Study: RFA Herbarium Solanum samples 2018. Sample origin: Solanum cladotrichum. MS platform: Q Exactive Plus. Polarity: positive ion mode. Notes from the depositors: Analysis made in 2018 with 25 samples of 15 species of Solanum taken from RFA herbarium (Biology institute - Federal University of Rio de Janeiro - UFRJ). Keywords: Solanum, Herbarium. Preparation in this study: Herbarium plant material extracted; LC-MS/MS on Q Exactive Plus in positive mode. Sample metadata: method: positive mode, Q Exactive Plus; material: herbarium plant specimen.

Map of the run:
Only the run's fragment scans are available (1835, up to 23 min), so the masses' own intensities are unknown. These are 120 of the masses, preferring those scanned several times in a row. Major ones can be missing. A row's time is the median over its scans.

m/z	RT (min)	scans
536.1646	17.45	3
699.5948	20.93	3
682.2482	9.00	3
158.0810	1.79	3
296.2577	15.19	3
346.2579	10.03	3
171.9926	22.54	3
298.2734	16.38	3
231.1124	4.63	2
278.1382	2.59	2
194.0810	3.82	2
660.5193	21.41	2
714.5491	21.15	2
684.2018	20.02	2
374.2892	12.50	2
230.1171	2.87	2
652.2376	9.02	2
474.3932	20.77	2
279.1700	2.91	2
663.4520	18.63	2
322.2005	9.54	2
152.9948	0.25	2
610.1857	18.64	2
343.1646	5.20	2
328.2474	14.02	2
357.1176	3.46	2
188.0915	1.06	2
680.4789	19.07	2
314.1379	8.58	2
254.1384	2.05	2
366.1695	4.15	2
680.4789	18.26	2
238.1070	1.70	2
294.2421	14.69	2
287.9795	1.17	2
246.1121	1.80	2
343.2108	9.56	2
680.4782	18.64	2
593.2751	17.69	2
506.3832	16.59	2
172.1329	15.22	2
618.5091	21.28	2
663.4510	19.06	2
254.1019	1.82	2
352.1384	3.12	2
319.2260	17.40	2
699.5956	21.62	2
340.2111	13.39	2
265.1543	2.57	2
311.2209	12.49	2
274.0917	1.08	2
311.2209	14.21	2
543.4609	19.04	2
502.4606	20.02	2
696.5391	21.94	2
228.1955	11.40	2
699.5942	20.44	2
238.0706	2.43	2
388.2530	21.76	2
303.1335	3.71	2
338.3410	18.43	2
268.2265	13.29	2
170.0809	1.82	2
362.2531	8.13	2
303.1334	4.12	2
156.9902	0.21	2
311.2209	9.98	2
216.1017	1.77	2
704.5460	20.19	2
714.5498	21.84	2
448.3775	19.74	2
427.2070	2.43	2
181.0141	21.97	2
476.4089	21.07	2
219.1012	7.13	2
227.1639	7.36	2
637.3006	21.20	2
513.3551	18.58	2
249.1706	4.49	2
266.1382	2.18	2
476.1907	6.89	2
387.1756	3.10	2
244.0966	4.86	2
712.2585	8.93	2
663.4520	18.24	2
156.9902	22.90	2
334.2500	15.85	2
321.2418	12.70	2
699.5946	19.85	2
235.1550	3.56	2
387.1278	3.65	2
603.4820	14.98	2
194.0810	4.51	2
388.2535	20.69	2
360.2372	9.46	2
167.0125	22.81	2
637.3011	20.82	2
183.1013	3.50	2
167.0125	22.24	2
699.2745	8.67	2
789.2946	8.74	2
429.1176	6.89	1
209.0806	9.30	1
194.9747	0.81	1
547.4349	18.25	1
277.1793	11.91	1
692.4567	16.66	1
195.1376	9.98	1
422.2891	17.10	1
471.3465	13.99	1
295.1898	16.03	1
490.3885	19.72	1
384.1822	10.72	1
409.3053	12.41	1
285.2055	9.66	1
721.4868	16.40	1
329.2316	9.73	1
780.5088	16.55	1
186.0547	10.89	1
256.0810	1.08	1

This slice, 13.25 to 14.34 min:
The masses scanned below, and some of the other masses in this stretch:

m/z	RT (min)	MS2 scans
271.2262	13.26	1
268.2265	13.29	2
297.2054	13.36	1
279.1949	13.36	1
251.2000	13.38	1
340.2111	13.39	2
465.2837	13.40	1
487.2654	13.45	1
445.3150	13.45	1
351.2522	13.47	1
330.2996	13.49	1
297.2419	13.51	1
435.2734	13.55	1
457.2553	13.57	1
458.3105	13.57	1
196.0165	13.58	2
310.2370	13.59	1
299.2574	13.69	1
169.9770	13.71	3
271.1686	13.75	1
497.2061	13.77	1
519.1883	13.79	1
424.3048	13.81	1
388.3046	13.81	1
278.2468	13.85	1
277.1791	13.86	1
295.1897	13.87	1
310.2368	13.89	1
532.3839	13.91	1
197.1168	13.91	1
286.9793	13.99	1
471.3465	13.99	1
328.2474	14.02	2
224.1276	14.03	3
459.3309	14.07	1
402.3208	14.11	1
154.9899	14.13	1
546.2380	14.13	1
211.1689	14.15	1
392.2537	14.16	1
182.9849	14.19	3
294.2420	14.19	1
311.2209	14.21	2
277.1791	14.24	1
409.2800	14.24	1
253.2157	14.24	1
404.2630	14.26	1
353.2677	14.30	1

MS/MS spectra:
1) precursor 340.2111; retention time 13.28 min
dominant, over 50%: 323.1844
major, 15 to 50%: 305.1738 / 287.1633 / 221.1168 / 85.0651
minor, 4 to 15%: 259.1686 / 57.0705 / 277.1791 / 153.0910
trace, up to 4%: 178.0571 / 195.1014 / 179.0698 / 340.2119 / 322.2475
C18H30NO5+; most likely C18H26O5 as [M+NH4]+. No structure assigned. Estimated probability 0.97.
Annotated peaks: 57.0705 C4H9+; 85.0651 C5H9O+; 153.0910 C9H13O2+; 221.1168 C13H17O3+; 259.1686 C17H23O2+; 277.1791 C17H25O3+ (CH5NO2 lost); 287.1633 C18H23O3+ (2 H2O + NH3 lost); 305.1738 C18H25O4+ (H2O + NH3 lost); 323.1844 C18H27O5+ (NH3 lost); 340.2119 C18H30NO5+ precursor

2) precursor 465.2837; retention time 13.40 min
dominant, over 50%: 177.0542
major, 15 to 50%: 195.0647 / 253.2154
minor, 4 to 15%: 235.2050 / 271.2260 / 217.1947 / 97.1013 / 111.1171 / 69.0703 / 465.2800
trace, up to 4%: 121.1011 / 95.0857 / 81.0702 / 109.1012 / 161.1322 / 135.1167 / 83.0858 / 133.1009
C26H41O7+; most likely C26H40O7 as [M+H]+. No structure assigned. Estimated probability 0.93.
Possible structures for C26H40O7 [M+H]+ (probability): COc1cc(C=CC(=O)OC(CCCCCCO)CCCCCCCCC(=O)O)ccc1O (in silico): 0.09; COc1cc(C=CC(=O)OCCCCCCC(O)CCCCCCCCC(=O)O)ccc1O (in silico): 0.03; other: 0.88
Annotated peaks: 69.0703 C5H9+; 97.1013 C7H13+; 111.1171 C8H15+; 177.0542 C10H9O3+; 195.0647 C10H11O4+; 217.1947 C16H25+; 235.2050 C16H27O+; 253.2154 C16H29O2+; 271.2260 C16H31O3+; 465.2800 C26H41O7+ precursor

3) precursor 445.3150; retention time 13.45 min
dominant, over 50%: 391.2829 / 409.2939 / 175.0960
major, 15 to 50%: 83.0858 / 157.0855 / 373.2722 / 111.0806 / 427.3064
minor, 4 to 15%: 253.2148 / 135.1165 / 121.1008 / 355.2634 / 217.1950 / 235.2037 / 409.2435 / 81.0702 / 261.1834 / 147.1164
C24H45O7+; most likely C24H44O7 as [M+H]+. No structure assigned. Estimated probability 0.84. Class: Fatty Acyls.
Annotated peaks: 81.0702 C6H9+; 83.0858 C6H11+; 111.0806 C7H11O+; 121.1008 C9H13+; 135.1165 C10H15+; 147.1164 C11H15+; 157.0855 C8H13O3+; 175.0960 C8H15O4+; 217.1950 C16H25+; 253.2148 C16H29O2+; 355.2634 C24H35O2+; 373.2722 C24H37O3+; 391.2829 C24H39O4+ (3 H2O lost); 409.2939 C24H41O5+ (2 H2O lost)

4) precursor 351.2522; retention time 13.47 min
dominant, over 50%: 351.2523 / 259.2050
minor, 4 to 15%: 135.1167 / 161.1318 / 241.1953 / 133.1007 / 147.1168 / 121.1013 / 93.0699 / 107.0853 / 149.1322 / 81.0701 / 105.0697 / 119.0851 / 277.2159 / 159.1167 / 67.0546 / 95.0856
Likely the lipid MG 18:4 (C21H34O4, [M+H]+). Estimated probability 0.71.
Annotated peaks: 67.0546 C5H7+; 81.0701 C6H9+; 93.0699 C7H9+; 95.0856 C7H11+; 105.0697 C8H9+; 107.0853 C8H11+; 119.0851 C9H11+; 121.1013 C9H13+; 133.1007 C10H13+; 135.1167 C10H15+; 147.1168 C11H15+; 149.1322 C11H17+; 159.1167 C12H15+; 161.1318 C12H17+; 241.1953 C18H25+; 259.2050 C18H27O+ (C3H8O3 lost); 277.2159 C18H29O2+ (C3H6O2 lost); 351.2523 C21H35O4+ precursor

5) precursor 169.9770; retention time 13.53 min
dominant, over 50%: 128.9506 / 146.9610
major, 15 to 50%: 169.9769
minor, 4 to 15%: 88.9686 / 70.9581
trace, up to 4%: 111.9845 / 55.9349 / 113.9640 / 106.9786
Reads as inorganic or metal-containing ion. Estimated probability 0.80.

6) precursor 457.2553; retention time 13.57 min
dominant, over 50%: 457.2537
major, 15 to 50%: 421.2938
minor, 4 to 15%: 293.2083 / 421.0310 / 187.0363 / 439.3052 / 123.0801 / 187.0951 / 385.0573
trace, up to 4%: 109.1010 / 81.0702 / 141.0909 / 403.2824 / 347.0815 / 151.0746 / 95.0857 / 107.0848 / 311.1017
Composition C25H38NaO6+; not identified further. A better scan would help confirm this.

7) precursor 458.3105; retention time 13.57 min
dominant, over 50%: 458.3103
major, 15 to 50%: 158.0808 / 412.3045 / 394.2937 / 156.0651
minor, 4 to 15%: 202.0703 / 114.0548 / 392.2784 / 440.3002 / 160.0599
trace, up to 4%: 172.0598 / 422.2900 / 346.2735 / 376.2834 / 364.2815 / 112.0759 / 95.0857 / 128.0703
Composition C24H44NO7+; not identified further. Estimated probability 0.98.
Annotated peaks: 95.0857 C7H11+; 112.0759 C6H10NO+; 114.0548 C5H8NO2+; 128.0703 C6H10NO2+; 156.0651 C7H10NO3+; 158.0808 C7H12NO3+; 160.0599 C6H10NO4+; 172.0598 C7H10NO4+; 202.0703 C8H12NO5+; 346.2735 C22H36NO2+; 376.2834 C23H38NO3+; 392.2784 C23H38NO4+; 394.2937 C23H40NO4+ (CH2O2 + H2O lost); 412.3045 C23H42NO5+ (CH2O2 lost); 422.2900 C24H40NO5+ (2 H2O lost); 440.3002 C24H42NO6+ (H2O lost); 458.3103 C24H44NO7+ precursor

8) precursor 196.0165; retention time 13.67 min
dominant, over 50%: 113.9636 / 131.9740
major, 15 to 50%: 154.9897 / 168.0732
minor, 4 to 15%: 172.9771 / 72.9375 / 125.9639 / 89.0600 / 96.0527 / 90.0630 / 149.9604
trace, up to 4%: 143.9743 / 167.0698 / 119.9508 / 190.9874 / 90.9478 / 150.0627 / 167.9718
Reads as inorganic or metal-containing ion. Estimated probability 0.80.

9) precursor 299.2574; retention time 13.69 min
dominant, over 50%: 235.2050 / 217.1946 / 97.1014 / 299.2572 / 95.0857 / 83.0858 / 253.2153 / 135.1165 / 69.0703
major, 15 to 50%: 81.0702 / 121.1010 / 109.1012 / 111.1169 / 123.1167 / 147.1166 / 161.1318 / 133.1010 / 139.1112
Composition C18H35O3+; not identified further. Estimated probability 1.00. Class: Fatty Acyls.
Annotated peaks: 69.0703 C5H9+; 81.0702 C6H9+; 83.0858 C6H11+; 95.0857 C7H11+; 97.1014 C7H13+; 109.1012 C8H13+; 111.1169 C8H15+; 121.1010 C9H13+; 123.1167 C9H15+; 133.1010 C10H13+; 135.1165 C10H15+; 139.1112 C9H15O+; 147.1166 C11H15+; 161.1318 C12H17+; 217.1946 C16H25+; 235.2050 C16H27O+; 253.2153 C16H29O2+ (C2H6O lost); 299.2572 C18H35O3+ precursor

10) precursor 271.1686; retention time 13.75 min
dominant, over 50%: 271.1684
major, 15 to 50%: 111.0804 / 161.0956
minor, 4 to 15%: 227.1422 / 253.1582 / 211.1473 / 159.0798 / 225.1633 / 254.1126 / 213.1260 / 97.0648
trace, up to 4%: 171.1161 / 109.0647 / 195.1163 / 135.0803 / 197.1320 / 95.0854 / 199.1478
Composition C18H23O2+; not identified further. Estimated probability 1.00.
Annotated peaks: 95.0854 C7H11+; 97.0648 C6H9O+; 109.0647 C7H9O+; 111.0804 C7H11O+; 135.0803 C9H11O+; 159.0798 C11H11O+; 161.0956 C11H13O+; 171.1161 C13H15+; 195.1163 C15H15+ (C3H8O2 lost); 197.1320 C15H17+ (C3H6O2 lost); 199.1478 C15H19+ (C3H4O2 lost); 211.1473 C16H19+ (C2H4O2 lost); 225.1633 C17H21+ (CH2O2 lost); 227.1422 C16H19O+ (C2H4O lost); 253.1582 C18H21O+ (H2O lost); 271.1684 C18H23O2+ precursor

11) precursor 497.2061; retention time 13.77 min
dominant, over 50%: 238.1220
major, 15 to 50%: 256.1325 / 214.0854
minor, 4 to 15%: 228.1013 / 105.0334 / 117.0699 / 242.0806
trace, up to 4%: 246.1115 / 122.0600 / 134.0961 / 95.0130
Tentatively O=C(NC(COC(=O)C(Cc1ccccc1)NC(=O)c1ccco1)Cc1ccccc1)c1ccccc1 (C30H28N2O5, [M+H]+). Estimated probability 0.67. Class: Carboxylic acids and derivatives.
Possible structures for C30H28N2O5 [M+H]+ (probability): O=C(NC(COC(=O)C(Cc1ccccc1)NC(=O)c1ccco1)Cc1ccccc1)c1ccccc1: 0.67; other: 0.33
Annotated peaks: 105.0334 C7H5O+; 117.0699 C9H9+; 214.0854 C13H12NO2+; 228.1013 C14H14NO2+; 238.1220 C16H16NO+; 242.0806 C14H12NO3+; 256.1325 C16H18NO2+

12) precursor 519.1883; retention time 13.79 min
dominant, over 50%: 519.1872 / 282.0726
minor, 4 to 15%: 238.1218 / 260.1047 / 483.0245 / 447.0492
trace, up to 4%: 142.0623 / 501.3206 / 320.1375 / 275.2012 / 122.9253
Comes out with scan 11, and together they fit one molecule, C30H28N2O5, as [M+H]+ there and [M+Na]+ here. Tentatively O=C(NC(COC(=O)C(Cc1ccccc1)NC(=O)c1ccco1)Cc1ccccc1)c1ccccc1 (C30H28N2O5, [M+Na]+). Estimated probability 0.60. Class: Carboxylic acids and derivatives.
Possible structures for C30H28N2O5 [M+Na]+ (probability): O=C(NC(COC(=O)C(Cc1ccccc1)NC(=O)c1ccco1)Cc1ccccc1)c1ccccc1: 0.60; Cc1ccc(C)c(NC(=O)C(OC(=O)C(Cc2ccccc2)NC(=O)c2ccco2)c2ccccc2)c1: 0.08; other: 0.32
Annotated peaks: 142.0623 C8H9NNa+; 238.1218 C16H16NO+; 260.1047 C16H15NNaO+; 282.0726 C14H13NNaO4+; 519.1872 C30H28N2NaO5+ precursor

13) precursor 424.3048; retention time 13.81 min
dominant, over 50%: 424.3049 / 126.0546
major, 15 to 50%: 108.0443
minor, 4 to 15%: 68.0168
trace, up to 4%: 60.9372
C24H42NO5+; most likely C24H41NO5 as [M+H]+. No structure assigned. Estimated probability 0.77.
Possible structures for C24H38O5 [M+NH4]+ (probability): 3-alpha-7-beta-12-keto, CC(CCC(=O)O)C1CCC2C3C(O)CC4CC(O)CCC4(C)C3CC(=O)C12C: 0.10; other: 0.90
Annotated peaks: 108.0443 C6H6NO+; 126.0546 C6H8NO2+; 424.3049 C24H42NO5+ precursor

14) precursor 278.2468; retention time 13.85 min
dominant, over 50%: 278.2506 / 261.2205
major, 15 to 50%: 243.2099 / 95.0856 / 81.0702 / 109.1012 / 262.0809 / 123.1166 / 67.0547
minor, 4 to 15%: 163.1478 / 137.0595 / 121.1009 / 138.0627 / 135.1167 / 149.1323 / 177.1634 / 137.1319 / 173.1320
Candidate ion formulas, none certain: C18H32NO+, score 0.80. If right, neutral C18H31NO, [M+H]+. If C18H32NO+: fragment formulas: 261.2205 C18H29O+, 243.2099 C18H27+, 177.1634 C13H21+, 163.1478 C12H19+, 149.1323 C11H17+, 137.1319 C10H17+, 135.1167 C10H15+, 123.1166 C9H15+, 121.1009 C9H13+, 109.1012 C8H13+, 95.0856 C7H11+, 81.0702 C6H9+, 67.0547 C5H7+. Losses from the precursor: NH3 to 261.2205, H2O + NH3 to 243.2099.

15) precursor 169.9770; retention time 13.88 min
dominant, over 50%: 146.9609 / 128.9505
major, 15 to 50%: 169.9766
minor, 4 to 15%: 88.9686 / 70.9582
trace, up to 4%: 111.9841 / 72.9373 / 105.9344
Reads as inorganic or metal-containing ion. Estimated probability 0.80.

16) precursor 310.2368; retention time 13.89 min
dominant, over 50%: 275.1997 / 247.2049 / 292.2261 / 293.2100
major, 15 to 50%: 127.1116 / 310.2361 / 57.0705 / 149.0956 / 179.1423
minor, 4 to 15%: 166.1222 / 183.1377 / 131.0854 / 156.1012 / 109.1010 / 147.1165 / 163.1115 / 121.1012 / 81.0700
Composition C18H32NO3+; not identified further. Estimated probability 0.96.
Annotated peaks: 57.0705 C4H9+; 81.0700 C6H9+; 109.1010 C8H13+; 121.1012 C9H13+; 127.1116 C8H15O+; 131.0854 C10H11+; 147.1165 C11H15+; 149.0956 C10H13O+; 156.1012 C8H14NO2+; 163.1115 C11H15O+; 166.1222 C10H16NO+; 179.1423 C12H19O+; 183.1377 C11H19O2+; 247.2049 C17H27O+ (CH5NO2 lost); 275.1997 C18H27O2+ (H2O + NH3 lost); 292.2261 C18H30NO2+ (H2O lost); 293.2100 C18H29O3+ (NH3 lost); 310.2361 C18H32NO3+ precursor

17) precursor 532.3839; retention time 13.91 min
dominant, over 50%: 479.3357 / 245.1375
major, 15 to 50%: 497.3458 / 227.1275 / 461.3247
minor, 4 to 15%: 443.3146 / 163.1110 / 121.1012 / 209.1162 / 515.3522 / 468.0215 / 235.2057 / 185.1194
C28H54NO8+; most likely C28H50O8 as [M+NH4]+. No structure assigned. Estimated probability 0.87.
Annotated peaks: 121.1012 C9H13+; 163.1110 C11H15O+; 209.1162 C12H17O3+; 227.1275 C12H19O4+; 235.2057 C16H27O+; 245.1375 C12H21O5+; 443.3146 C28H43O4+; 461.3247 C28H45O5+; 479.3357 C28H47O6+ (2 H2O + NH3 lost); 497.3458 C28H49O7+ (H2O + NH3 lost)

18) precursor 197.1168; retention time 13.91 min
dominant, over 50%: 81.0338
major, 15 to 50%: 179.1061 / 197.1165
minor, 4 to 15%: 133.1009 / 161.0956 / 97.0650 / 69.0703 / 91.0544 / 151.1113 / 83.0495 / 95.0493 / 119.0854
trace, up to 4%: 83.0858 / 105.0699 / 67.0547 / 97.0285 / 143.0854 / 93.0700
Composition C11H17O3+; not identified further. Estimated probability 1.00.
Annotated peaks: 69.0703 C5H9+; 81.0338 C5H5O+; 83.0495 C5H7O+; 91.0544 C7H7+; 95.0493 C6H7O+; 97.0650 C6H9O+; 119.0854 C9H11+ (C2H6O3 lost); 133.1009 C10H13+ (CH2O2 + H2O lost); 151.1113 C10H15O+ (CH2O2 lost); 161.0956 C11H13O+ (2 H2O lost); 179.1061 C11H15O2+ (H2O lost); 197.1165 C11H17O3+ precursor

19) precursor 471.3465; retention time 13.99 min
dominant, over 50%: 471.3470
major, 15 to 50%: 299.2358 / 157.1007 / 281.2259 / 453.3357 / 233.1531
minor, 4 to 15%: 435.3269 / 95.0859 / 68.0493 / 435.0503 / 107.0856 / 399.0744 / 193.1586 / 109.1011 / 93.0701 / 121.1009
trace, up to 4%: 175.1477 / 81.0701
Composition C30H47O4+; not identified further. Estimated probability 1.00.
Annotated peaks: 81.0701 C6H9+; 93.0701 C7H9+; 95.0859 C7H11+; 107.0856 C8H11+; 109.1011 C8H13+; 121.1009 C9H13+; 157.1007 C12H13+; 175.1477 C13H19+; 193.1586 C13H21O+; 233.1531 C15H21O2+; 281.2259 C21H29+; 299.2358 C21H31O+; 453.3357 C30H45O3+ (H2O lost); 471.3470 C30H47O4+ precursor

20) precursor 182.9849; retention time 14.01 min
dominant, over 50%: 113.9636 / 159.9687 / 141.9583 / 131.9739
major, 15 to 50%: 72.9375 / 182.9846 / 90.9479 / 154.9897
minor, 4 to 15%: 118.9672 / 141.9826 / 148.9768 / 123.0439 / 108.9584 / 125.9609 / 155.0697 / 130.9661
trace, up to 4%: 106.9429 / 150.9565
Reads as inorganic or metal-containing ion. Estimated probability 0.80.

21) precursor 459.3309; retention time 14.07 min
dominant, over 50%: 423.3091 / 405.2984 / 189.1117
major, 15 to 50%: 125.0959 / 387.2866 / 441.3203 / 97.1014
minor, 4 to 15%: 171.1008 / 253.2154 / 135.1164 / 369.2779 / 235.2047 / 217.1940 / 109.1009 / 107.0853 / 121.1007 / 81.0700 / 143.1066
C25H47O7+; most likely C25H46O7 as [M+H]+. No structure assigned. Estimated probability 0.99. Class: Fatty Acyls.
Annotated peaks: 81.0700 C6H9+; 97.1014 C7H13+; 107.0853 C8H11+; 109.1009 C8H13+; 121.1007 C9H13+; 125.0959 C8H13O+; 135.1164 C10H15+; 143.1066 C8H15O2+; 171.1008 C9H15O3+; 189.1117 C9H17O4+; 217.1940 C16H25+; 235.2047 C16H27O+; 253.2154 C16H29O2+; 369.2779 C25H37O2+; 405.2984 C25H41O4+ (3 H2O lost); 423.3091 C25H43O5+ (2 H2O lost); 441.3203 C25H45O6+ (H2O lost)

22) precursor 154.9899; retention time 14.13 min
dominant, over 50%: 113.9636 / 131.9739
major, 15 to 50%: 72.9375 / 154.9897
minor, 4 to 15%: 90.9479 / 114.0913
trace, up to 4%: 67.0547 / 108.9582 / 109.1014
Reads as inorganic or metal-containing ion. Estimated probability 0.80.

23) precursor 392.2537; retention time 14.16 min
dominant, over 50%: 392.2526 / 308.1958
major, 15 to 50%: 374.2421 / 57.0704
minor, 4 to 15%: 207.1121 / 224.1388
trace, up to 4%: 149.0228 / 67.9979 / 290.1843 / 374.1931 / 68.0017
C21H34N3O4+; most likely C21H33N3O4 as [M+H]+. No structure assigned. Estimated probability 0.75.
Possible structures for C21H33N3O4 [M+H]+ (probability): CC(C)(C)C(=O)Nc1cc(NC(=O)C(C)(C)C)c(O)c(NC(=O)C(C)(C)C)c1 (in silico): 0.19; other: 0.81
Annotated peaks: 57.0704 C4H9+; 207.1121 C11H15N2O2+; 224.1388 C11H18N3O2+; 308.1958 C16H26N3O3+ (C5H8O lost); 374.2421 C21H32N3O3+ (H2O lost); 392.2526 C21H34N3O4+ precursor

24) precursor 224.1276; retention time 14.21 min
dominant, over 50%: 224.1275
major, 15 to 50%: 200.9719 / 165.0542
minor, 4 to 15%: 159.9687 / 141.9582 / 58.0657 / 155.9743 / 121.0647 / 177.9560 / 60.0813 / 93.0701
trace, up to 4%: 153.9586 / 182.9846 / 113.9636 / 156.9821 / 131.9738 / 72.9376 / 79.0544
Best ion formula, uncertain: C12H18NO3+.

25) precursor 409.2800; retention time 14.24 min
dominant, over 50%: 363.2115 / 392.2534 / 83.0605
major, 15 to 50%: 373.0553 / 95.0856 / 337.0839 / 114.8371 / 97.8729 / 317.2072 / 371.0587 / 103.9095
Elutes with scan 23, and the two masses fit one molecule, C21H33N3O4, as [M+H]+ there and [M+NH4]+ here. So this ion is probably C21H37N4O4+.

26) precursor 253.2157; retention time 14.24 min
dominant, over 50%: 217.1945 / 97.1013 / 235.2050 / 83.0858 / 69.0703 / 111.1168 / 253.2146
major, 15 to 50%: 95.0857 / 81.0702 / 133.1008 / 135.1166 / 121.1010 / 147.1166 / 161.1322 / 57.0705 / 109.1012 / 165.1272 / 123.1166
A weak lead: FA 16:1;O, C16H30O3, [M+H-H2O]+. Estimated probability 0.65.
Annotated peaks: 57.0705 C4H9+; 69.0703 C5H9+; 81.0702 C6H9+; 83.0858 C6H11+; 95.0857 C7H11+; 97.1013 C7H13+; 109.1012 C8H13+; 111.1168 C8H15+; 121.1010 C9H13+; 123.1166 C9H15+; 133.1008 C10H13+; 135.1166 C10H15+; 165.1272 C11H17O+ (C5H12O lost); 217.1945 C16H25+ (2 H2O lost); 235.2050 C16H27O+ (H2O lost); 253.2146 C16H29O2+ precursor

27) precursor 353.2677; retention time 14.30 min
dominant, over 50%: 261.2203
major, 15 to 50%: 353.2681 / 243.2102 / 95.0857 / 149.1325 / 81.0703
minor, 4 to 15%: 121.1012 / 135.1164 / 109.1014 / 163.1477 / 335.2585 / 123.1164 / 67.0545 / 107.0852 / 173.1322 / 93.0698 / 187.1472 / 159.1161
C21H37O4+; most likely C21H36O4 as [M+H]+. No structure assigned. Estimated probability 0.98.
Annotated peaks: 67.0545 C5H7+; 81.0703 C6H9+; 93.0698 C7H9+; 95.0857 C7H11+; 107.0852 C8H11+; 109.1014 C8H13+; 121.1012 C9H13+; 123.1164 C9H15+; 135.1164 C10H15+; 149.1325 C11H17+; 159.1161 C12H15+; 163.1477 C12H19+; 173.1322 C13H17+; 187.1472 C14H19+; 243.2102 C18H27+; 261.2203 C18H29O+ (C3H8O3 lost); 335.2585 C21H35O3+ (H2O lost); 353.2681 C21H37O4+ precursor

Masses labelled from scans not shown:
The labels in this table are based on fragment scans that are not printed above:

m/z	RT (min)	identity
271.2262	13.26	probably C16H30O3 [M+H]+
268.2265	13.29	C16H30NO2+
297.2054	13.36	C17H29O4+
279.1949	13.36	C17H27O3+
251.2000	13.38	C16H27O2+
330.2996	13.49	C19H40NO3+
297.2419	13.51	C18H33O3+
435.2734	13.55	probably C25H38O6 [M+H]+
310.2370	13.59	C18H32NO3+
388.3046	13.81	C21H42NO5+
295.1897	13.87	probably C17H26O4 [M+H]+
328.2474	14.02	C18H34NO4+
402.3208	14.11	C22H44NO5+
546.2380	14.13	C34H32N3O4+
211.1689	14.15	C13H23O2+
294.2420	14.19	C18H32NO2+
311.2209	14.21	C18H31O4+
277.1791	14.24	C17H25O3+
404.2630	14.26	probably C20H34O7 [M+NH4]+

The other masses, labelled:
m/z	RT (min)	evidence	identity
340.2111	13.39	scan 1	probably C18H26O5 [M+NH4]+
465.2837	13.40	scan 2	probably C26H40O7 [M+H]+
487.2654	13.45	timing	probably [M+Na]+ of the molecule that gives 465.2837 (C26H40O7)
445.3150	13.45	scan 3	probably C24H44O7 [M+H]+
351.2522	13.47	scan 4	likely MG 18:4, C21H34O4 [M+H]+
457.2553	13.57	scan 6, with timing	probably [M+Na]+ of the molecule that gives 435.2734 (C25H38O6)
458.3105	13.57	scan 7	C24H44NO7+
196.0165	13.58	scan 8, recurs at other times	probably an inorganic or metal-containing ion (perhaps background, or a peak's tail)
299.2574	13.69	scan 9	C18H35O3+
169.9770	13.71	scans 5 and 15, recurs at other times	probably an inorganic or metal-containing ion (perhaps background, or a peak's tail)
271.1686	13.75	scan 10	C18H23O2+
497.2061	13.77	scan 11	tentatively O=C(NC(COC(=O)C(Cc1ccccc1)NC(=O)c1ccco1)Cc1ccccc1)c1ccccc1, C30H28N2O5 [M+H]+
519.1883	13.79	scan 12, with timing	probably [M+Na]+ of the molecule that gives 497.2061 (C30H28N2O5)
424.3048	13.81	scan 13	probably C24H41NO5 [M+H]+
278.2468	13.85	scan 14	unassigned
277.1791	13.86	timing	probably [M+H-H2O]+ of the molecule that gives 295.1897 (C17H26O4)
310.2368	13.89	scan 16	C18H32NO3+
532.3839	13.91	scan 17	probably C28H50O8 [M+NH4]+
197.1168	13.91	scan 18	C11H17O3+
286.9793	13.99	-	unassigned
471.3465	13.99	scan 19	C30H47O4+
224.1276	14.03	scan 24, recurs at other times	tentatively C12H18NO3+ (perhaps background, or a peak's tail)
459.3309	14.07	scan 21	probably C25H46O7 [M+H]+
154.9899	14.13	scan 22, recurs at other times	probably an inorganic or metal-containing ion (perhaps background, or a peak's tail)
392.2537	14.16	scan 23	probably C21H33N3O4 [M+H]+
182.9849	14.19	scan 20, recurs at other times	probably an inorganic or metal-containing ion (perhaps background, or a peak's tail)
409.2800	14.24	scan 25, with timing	probably [M+NH4]+ of the molecule that gives 392.2537 (C21H33N3O4)
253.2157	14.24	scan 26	tentatively FA 16:1;O, C16H30O3 [M+H-H2O]+
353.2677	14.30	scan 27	probably C21H36O4 [M+H]+

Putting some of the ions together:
- At 13.40 min, 2 masses probably come from one molecule, C26H40O7: 465.2837 [M+H]+ and 487.2654 [M+Na]+.
- At 13.55 min, 2 masses probably come from one molecule, C25H38O6: 435.2734 [M+H]+ and 457.2553 [M+Na]+.
- At 13.77 min, 2 masses probably come from one molecule, tentatively O=C(NC(COC(=O)C(Cc1ccccc1)NC(=O)c1ccco1)Cc1ccccc1)c1ccccc1 (C30H28N2O5): 497.2061 [M+H]+ and 519.1883 [M+Na]+.
- At 13.87 min, 2 masses probably come from one molecule, C17H26O4: 295.1897 [M+H]+ and 277.1791 [M+H-H2O]+.
- At 14.16 min, 2 masses probably come from one molecule, C21H33N3O4: 392.2537 [M+H]+ and 409.2800 [M+NH4]+.